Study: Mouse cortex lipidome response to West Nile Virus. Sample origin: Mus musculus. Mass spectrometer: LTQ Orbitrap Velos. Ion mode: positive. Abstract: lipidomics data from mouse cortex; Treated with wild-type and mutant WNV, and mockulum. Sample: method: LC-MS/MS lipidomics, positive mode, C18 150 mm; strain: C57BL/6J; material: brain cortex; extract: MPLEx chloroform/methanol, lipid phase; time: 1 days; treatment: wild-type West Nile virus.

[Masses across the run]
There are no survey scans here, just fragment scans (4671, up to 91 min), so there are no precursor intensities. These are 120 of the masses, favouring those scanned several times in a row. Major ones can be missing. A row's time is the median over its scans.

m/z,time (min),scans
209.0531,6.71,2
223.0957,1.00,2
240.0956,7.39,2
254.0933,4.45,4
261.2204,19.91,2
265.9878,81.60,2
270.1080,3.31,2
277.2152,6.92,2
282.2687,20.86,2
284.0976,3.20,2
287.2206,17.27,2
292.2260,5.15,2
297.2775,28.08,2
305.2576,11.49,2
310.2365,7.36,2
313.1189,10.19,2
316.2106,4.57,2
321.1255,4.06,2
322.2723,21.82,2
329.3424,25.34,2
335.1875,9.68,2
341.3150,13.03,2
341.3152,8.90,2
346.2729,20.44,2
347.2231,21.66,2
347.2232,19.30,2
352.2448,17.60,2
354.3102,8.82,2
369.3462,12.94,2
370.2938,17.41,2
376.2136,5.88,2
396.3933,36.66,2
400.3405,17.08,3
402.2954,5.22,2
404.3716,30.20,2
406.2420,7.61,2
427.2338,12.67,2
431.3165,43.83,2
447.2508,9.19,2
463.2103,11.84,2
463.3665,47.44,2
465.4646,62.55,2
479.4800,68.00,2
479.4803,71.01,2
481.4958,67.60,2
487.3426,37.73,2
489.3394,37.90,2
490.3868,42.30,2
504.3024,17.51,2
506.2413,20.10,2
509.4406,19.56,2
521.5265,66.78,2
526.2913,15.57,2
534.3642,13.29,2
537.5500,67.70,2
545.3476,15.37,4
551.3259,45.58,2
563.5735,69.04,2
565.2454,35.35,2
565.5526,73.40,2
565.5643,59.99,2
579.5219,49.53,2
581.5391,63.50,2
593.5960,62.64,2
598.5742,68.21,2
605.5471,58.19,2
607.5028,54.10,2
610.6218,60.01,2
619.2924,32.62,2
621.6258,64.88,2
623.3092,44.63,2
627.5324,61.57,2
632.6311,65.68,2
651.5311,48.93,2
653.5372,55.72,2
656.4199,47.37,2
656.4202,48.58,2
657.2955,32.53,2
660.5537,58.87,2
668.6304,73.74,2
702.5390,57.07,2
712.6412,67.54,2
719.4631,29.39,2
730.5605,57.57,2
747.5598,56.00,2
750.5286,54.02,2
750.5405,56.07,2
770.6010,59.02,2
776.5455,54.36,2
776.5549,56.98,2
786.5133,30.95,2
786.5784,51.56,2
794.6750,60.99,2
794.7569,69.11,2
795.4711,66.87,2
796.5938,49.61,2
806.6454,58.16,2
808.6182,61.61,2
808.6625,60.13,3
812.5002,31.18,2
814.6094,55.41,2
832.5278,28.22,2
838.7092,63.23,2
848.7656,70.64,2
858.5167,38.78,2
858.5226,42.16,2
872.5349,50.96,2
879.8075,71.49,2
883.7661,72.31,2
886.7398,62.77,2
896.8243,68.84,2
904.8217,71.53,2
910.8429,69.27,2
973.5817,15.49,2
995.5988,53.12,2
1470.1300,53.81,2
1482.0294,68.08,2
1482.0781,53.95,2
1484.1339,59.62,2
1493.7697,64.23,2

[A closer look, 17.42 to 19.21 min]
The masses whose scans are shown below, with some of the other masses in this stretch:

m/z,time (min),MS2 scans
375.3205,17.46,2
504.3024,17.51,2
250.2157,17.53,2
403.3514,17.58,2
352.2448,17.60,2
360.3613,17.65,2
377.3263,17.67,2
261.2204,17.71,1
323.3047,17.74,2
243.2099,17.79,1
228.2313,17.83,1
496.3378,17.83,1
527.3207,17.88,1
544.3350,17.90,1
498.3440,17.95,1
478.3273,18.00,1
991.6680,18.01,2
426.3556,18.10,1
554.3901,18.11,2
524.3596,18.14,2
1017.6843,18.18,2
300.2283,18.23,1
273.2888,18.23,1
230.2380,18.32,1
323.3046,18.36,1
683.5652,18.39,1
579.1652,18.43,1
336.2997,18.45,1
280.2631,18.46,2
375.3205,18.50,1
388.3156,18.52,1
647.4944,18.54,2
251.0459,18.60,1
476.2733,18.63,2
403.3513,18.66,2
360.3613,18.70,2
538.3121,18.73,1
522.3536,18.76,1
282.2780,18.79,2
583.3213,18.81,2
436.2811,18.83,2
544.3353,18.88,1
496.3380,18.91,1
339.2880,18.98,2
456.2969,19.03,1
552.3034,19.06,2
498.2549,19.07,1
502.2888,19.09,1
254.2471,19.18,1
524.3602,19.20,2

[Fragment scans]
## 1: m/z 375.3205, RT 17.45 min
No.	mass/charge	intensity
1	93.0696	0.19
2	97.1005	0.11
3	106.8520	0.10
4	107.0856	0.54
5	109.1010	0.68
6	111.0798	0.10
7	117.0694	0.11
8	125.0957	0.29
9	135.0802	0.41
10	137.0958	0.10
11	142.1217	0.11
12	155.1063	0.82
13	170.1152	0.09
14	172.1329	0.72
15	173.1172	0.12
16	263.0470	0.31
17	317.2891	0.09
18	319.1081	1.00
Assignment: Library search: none. No formula scored well. Small ions: 173.1172 C9H17O3+, 172.1329 C9H18NO2+, 155.1063 C9H15O2+, 137.0958 C9H13O+, 135.0802 C9H11O+, 117.0694 C9H9+, 109.1010 C8H13+, 107.0856 C8H11+, 97.1005 C7H13+, 93.0696 C7H9+.

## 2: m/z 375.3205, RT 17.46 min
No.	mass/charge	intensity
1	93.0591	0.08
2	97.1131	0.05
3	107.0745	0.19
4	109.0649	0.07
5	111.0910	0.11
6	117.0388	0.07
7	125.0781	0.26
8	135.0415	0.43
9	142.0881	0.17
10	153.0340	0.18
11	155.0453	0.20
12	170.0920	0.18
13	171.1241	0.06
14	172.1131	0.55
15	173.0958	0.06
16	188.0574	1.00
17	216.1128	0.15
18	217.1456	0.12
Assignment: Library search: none. No formula scored well. Small ions: 170.0920 C7H12N3O2+, 111.0910 C6H11N2+, 109.0649 C7H9O+.

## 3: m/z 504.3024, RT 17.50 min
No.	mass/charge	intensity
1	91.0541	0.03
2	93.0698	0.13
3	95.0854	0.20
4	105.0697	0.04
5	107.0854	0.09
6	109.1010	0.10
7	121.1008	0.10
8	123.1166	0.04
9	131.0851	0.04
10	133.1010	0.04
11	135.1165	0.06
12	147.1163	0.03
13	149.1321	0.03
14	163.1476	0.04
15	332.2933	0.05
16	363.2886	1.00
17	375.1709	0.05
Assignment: Tentative composition C23H48NNaO7P+. A better scan would help confirm this. Estimated probability 0.72.
Peaks:
- m/z 93.0698 C7H9+
- m/z 95.0854 C7H11+
- m/z 107.0854 C8H11+
- m/z 109.1010 C8H13+
- m/z 121.1008 C9H13+
- m/z 135.1165 C10H15+

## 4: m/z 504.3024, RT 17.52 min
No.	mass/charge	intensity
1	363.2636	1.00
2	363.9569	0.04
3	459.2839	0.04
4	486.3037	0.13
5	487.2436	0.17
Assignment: Tentative composition C23H48NNaO7P+. A better scan would help confirm this. Estimated probability 0.73.
Peaks:
- m/z 363.2636 C19H40O4P+ (C4H8NNaO3 lost)

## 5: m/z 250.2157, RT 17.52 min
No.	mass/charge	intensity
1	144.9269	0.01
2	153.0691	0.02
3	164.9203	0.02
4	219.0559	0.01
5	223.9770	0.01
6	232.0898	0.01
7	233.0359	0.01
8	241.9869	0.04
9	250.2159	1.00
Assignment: Tentative composition C16H28NO+. A better scan would help confirm this.

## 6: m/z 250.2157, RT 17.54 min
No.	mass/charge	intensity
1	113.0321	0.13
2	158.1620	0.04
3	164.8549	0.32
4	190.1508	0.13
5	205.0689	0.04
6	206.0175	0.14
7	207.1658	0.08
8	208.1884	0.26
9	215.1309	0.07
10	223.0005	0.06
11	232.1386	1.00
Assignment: Tentative composition C16H28NO+. A better scan would help confirm this. Some main peaks are unassigned, so the spectrum may be mixed.

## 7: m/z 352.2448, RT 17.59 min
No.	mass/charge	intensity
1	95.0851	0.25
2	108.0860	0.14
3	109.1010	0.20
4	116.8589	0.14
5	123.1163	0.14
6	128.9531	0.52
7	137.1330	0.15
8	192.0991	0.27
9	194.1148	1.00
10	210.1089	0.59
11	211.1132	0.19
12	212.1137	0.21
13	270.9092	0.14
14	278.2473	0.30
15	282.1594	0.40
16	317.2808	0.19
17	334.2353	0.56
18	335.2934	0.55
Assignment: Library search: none. No formula scored well. Mass differences fit H2O to 334.2353. Small ions: 137.1330 C10H17+, 123.1163 C9H15+, 109.1010 C8H13+, 95.0851 C7H11+.

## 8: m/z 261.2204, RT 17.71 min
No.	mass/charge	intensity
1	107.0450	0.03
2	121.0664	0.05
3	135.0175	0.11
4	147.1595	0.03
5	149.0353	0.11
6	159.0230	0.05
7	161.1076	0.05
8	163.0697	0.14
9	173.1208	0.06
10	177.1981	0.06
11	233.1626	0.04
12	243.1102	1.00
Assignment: Tentative composition C18H29O+. A better scan would help confirm this. Some main peaks are unassigned, so the spectrum may be mixed.

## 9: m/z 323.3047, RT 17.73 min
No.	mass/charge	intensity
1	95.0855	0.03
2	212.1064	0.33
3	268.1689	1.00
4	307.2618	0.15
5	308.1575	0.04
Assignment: The ion is C20H39N2O+. A better scan would help confirm this. Some main peaks are unassigned, so the spectrum may be mixed.

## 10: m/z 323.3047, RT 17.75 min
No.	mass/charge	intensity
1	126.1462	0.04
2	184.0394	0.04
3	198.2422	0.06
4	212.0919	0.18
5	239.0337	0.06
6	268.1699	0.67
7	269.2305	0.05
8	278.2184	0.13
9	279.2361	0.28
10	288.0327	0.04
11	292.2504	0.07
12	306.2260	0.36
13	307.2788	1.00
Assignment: The ion is C20H39N2O+. A better scan would help confirm this. Some main peaks are unassigned, so the spectrum may be mixed.

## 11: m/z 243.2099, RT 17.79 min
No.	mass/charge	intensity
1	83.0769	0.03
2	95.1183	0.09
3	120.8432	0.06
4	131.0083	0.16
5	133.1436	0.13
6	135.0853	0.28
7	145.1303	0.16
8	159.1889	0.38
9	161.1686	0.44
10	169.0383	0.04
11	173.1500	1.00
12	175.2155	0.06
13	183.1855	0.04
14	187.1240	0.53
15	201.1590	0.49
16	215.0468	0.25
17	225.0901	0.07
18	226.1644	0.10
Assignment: Tentative composition C18H27+. This ion alone may not settle the call. Some main peaks are unassigned, so the spectrum may be mixed.

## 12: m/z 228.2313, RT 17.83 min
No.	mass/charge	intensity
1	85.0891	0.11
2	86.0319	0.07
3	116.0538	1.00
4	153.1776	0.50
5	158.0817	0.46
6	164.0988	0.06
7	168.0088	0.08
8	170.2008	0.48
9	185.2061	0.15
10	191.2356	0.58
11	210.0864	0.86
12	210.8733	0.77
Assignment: The ion is C14H30NO+. A better scan would help confirm this. Some main peaks are unassigned, so the spectrum may be mixed.

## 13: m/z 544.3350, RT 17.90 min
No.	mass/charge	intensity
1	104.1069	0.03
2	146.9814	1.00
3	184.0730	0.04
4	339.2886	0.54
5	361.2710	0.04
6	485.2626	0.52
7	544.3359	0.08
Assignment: Ion C26H52NNaO7P+, likely [M+Na]+ of C26H52NO7P; structure open. Estimated probability 0.99.
Peaks:
- m/z 146.9814 C2H5NaO4P+
- m/z 339.2886 C21H39O3+
- m/z 485.2626 C23H43NaO7P+ (C3H9N lost)
- m/z 544.3359 C26H52NNaO7P+ precursor

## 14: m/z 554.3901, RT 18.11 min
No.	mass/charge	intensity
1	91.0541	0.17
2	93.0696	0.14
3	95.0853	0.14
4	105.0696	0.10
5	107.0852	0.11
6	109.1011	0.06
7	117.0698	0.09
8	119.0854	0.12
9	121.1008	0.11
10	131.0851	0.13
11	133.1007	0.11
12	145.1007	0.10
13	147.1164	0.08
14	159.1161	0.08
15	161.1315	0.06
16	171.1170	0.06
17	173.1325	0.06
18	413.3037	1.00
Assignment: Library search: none. No formula scored well. Small ions: 173.1325 C13H17+, 171.1170 C13H15+, 161.1315 C12H17+, 159.1161 C12H15+, 147.1164 C11H15+, 145.1007 C11H13+, 133.1007 C10H13+, 131.0851 C10H11+, 121.1008 C9H13+, 119.0854 C9H11+, 117.0698 C9H9+, 109.1011 C8H13+, 107.0852 C8H11+, 105.0696 C8H9+, 95.0853 C7H11+, 93.0696 C7H9+, 91.0541 C7H7+.

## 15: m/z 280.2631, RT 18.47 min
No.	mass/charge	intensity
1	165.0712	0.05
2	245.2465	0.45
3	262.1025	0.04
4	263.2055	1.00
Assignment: Tentative composition C18H34NO+. A better scan would help confirm this. Some main peaks are unassigned, so the spectrum may be mixed.

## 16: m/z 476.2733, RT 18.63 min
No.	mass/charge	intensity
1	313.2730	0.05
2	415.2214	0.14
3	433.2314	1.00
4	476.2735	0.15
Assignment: LPE 16:0, C21H44NO7P, [M+Na]+ (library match).
Peaks:
- m/z 313.2730 C19H37O3+ (C2H7NNaO4P lost)
- m/z 415.2214 C19H37NaO6P+ (C2H7NO lost)
- m/z 433.2314 C19H39NaO7P+ (C2H5N lost)
- m/z 476.2735 C21H44NNaO7P+ precursor

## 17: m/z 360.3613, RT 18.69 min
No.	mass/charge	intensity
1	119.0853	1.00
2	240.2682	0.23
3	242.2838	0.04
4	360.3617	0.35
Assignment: Ion C25H46N+, likely [M]+ of C25H46N; structure open. Estimated probability 0.92.
Peaks:
- m/z 119.0853 C9H11+
- m/z 240.2682 C16H34N+ (C9H12 lost)
- m/z 360.3617 C25H46N+ precursor
Candidates for C25H46N [M]+, with the chance of each:
- (4-ethylphenyl)methyl-dimethyl-tetradecylazanium, CCCCCCCCCCCCCC[N+](C)(C)Cc1ccc(CC)cc1: 0.60
- none of these: 0.40

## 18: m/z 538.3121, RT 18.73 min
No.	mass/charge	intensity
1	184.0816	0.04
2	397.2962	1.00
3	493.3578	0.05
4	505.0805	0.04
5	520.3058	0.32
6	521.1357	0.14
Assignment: Probably PE 20:1;O, C25H48NO9P, as [M+H]+. A better scan would help confirm this. Estimated probability 0.75.

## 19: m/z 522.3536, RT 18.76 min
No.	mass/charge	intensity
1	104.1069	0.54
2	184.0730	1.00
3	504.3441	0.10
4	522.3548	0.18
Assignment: lysophosphatidylcholine; LPC 18:1; C26H52NO7P; [M+H]+.
Peaks:
- m/z 104.1069 C5H14NO+
- m/z 184.0730 C5H15NO4P+
- m/z 504.3441 C26H51NO6P+ (H2O lost)
- m/z 522.3548 C26H53NO7P+ precursor

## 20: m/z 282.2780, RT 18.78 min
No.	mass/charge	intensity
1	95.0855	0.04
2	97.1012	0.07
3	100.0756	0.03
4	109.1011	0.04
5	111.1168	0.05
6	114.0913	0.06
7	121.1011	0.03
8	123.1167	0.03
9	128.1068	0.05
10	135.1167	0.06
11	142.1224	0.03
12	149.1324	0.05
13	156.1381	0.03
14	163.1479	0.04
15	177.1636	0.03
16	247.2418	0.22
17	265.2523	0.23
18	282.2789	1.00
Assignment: The ion is C18H36NO+. Estimated probability 1.00. Class: Fatty Acyls.
Peaks:
- m/z 95.0855 C7H11+ (C11H25NO lost)
- m/z 97.1012 C7H13+ (C11H23NO lost)
- m/z 100.0756 C5H10NO+ (C13H26 lost)
- m/z 109.1011 C8H13+ (C10H23NO lost)
- m/z 111.1168 C8H15+ (C10H21NO lost)
- m/z 114.0913 C6H12NO+ (C12H24 lost)
- m/z 121.1011 C9H13+
- m/z 123.1167 C9H15+ (C9H21NO lost)
- m/z 128.1068 C7H14NO+ (C11H22 lost)
- m/z 135.1167 C10H15+
- m/z 142.1224 C8H16NO+ (C10H20 lost)
- m/z 149.1324 C11H17+
- m/z 156.1381 C9H18NO+ (C9H18 lost)
- m/z 247.2418 C18H31+ (H2O + NH3 lost)
- m/z 265.2523 C18H33O+ (NH3 lost)
- m/z 282.2789 C18H36NO+ precursor

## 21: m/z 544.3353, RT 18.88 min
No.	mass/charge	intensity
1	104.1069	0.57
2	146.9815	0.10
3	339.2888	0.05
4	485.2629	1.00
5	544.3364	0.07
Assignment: Probably LPC 20:4, C28H50NO7P, as [M+H]+. Estimated probability 0.87.
Peaks:
- m/z 104.1069 C5H14NO+
- m/z 339.2888 C21H39O3+
- m/z 485.2629 C25H42O7P+ (C3H9N lost)
- m/z 544.3364 C28H51NO7P+ precursor

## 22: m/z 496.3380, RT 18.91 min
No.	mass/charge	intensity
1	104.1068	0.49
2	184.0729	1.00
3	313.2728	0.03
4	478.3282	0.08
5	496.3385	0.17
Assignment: [M+H]+ of LPC 16:0, C24H50NO7P (rule-based lipid annotation).
Peaks:
- m/z 104.1068 C5H14NO+
- m/z 184.0729 C5H15NO4P+
- m/z 478.3282 C24H49NO6P+ (H2O lost)
- m/z 496.3385 C24H51NO7P+ precursor

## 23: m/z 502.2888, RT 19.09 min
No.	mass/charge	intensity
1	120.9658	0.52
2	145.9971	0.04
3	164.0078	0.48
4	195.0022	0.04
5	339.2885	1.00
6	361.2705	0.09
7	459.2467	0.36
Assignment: Ion C23H46NNaO7P+, likely [M+Na]+ of C23H46NO7P; structure open. Estimated probability 0.99. Class: Glycerophospholipids.
Peaks:
- m/z 164.0078 C2H8NNaO4P+
- m/z 195.0022 C3H9NaO6P+
- m/z 339.2885 C21H39O3+ (C2H7NNaO4P lost)
- m/z 361.2705 C21H38NaO3+ (C2H8NO4P lost)
- m/z 459.2467 C21H41NaO7P+ (C2H5N lost)

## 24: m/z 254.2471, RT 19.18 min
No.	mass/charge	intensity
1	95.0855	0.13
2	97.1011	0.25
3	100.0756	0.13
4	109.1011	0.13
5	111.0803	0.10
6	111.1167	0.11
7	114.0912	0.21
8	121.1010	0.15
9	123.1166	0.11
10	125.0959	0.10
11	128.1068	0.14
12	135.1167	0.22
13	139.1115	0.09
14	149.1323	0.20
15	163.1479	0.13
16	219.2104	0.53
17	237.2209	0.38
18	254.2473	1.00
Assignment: Ion C16H32NO+, likely [M+H]+ of C16H31NO; structure open. Estimated probability 0.91.
Peaks:
- m/z 95.0855 C7H11+ (C9H21NO lost)
- m/z 97.1011 C7H13+ (C9H19NO lost)
- m/z 100.0756 C5H10NO+ (C11H22 lost)
- m/z 109.1011 C8H13+ (C8H19NO lost)
- m/z 111.0803 C7H11O+ (C9H21N lost)
- m/z 111.1167 C8H15+ (C8H17NO lost)
- m/z 114.0912 C6H12NO+ (C10H20 lost)
- m/z 121.1010 C9H13+
- m/z 123.1166 C9H15+ (C7H17NO lost)
- m/z 125.0959 C8H13O+ (C8H19N lost)
- m/z 128.1068 C7H14NO+ (C9H18 lost)
- m/z 135.1167 C10H15+
- m/z 139.1115 C9H15O+ (C7H17N lost)
- m/z 219.2104 C16H27+ (H2O + NH3 lost)
- m/z 237.2209 C16H29O+ (NH3 lost)
- m/z 254.2473 C16H32NO+ precursor

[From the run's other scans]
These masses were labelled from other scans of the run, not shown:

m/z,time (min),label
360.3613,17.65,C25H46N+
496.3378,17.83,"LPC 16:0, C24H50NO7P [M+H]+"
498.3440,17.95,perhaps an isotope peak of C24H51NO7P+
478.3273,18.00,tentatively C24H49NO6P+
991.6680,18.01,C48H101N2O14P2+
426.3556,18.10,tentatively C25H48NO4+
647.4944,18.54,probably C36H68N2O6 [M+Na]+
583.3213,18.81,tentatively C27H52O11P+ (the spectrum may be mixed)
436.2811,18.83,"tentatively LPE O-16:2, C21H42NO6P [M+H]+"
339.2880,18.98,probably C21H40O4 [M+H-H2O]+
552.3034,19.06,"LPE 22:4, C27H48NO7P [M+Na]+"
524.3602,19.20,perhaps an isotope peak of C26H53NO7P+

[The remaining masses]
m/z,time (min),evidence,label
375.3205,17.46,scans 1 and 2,unknown
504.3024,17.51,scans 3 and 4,tentatively C23H48NNaO7P+
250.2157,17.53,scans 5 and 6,tentatively C16H28NO+
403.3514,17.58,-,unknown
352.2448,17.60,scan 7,unknown
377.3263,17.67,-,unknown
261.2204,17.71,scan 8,tentatively C18H29O+ (the spectrum may be mixed)
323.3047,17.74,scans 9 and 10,probably C20H39N2O+ (the spectrum may be mixed)
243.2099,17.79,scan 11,tentatively C18H27+ (the spectrum may be mixed)
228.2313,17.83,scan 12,probably C14H30NO+ (the spectrum may be mixed)
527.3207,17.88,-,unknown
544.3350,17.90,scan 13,probably C26H52NO7P [M+Na]+
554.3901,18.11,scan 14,unknown
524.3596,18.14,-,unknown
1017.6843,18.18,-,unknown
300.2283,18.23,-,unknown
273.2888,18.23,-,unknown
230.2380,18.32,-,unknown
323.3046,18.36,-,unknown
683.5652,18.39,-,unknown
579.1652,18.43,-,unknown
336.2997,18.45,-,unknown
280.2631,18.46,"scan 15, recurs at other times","tentatively C18H34NO+ (the spectrum may be mixed) (perhaps background, or a peak's tail)"
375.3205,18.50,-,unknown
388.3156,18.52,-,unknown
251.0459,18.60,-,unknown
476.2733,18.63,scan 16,"putatively LPE 16:0, C21H44NO7P [M+Na]+"
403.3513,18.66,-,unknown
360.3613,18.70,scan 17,probably C25H46N [M]+
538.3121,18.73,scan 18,"likely PE 20:1;O, C25H48NO9P [M+H]+"
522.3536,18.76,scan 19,"LPC 18:1, C26H52NO7P [M+H]+"
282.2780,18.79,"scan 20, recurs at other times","C18H36NO+ (perhaps background, or a peak's tail)"
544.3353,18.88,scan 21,"likely LPC 20:4, C28H50NO7P [M+H]+"
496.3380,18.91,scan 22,"LPC 16:0, C24H50NO7P [M+H]+"
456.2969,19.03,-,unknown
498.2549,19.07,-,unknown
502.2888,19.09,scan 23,probably C23H46NO7P [M+Na]+
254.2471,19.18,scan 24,probably C16H31NO [M+H]+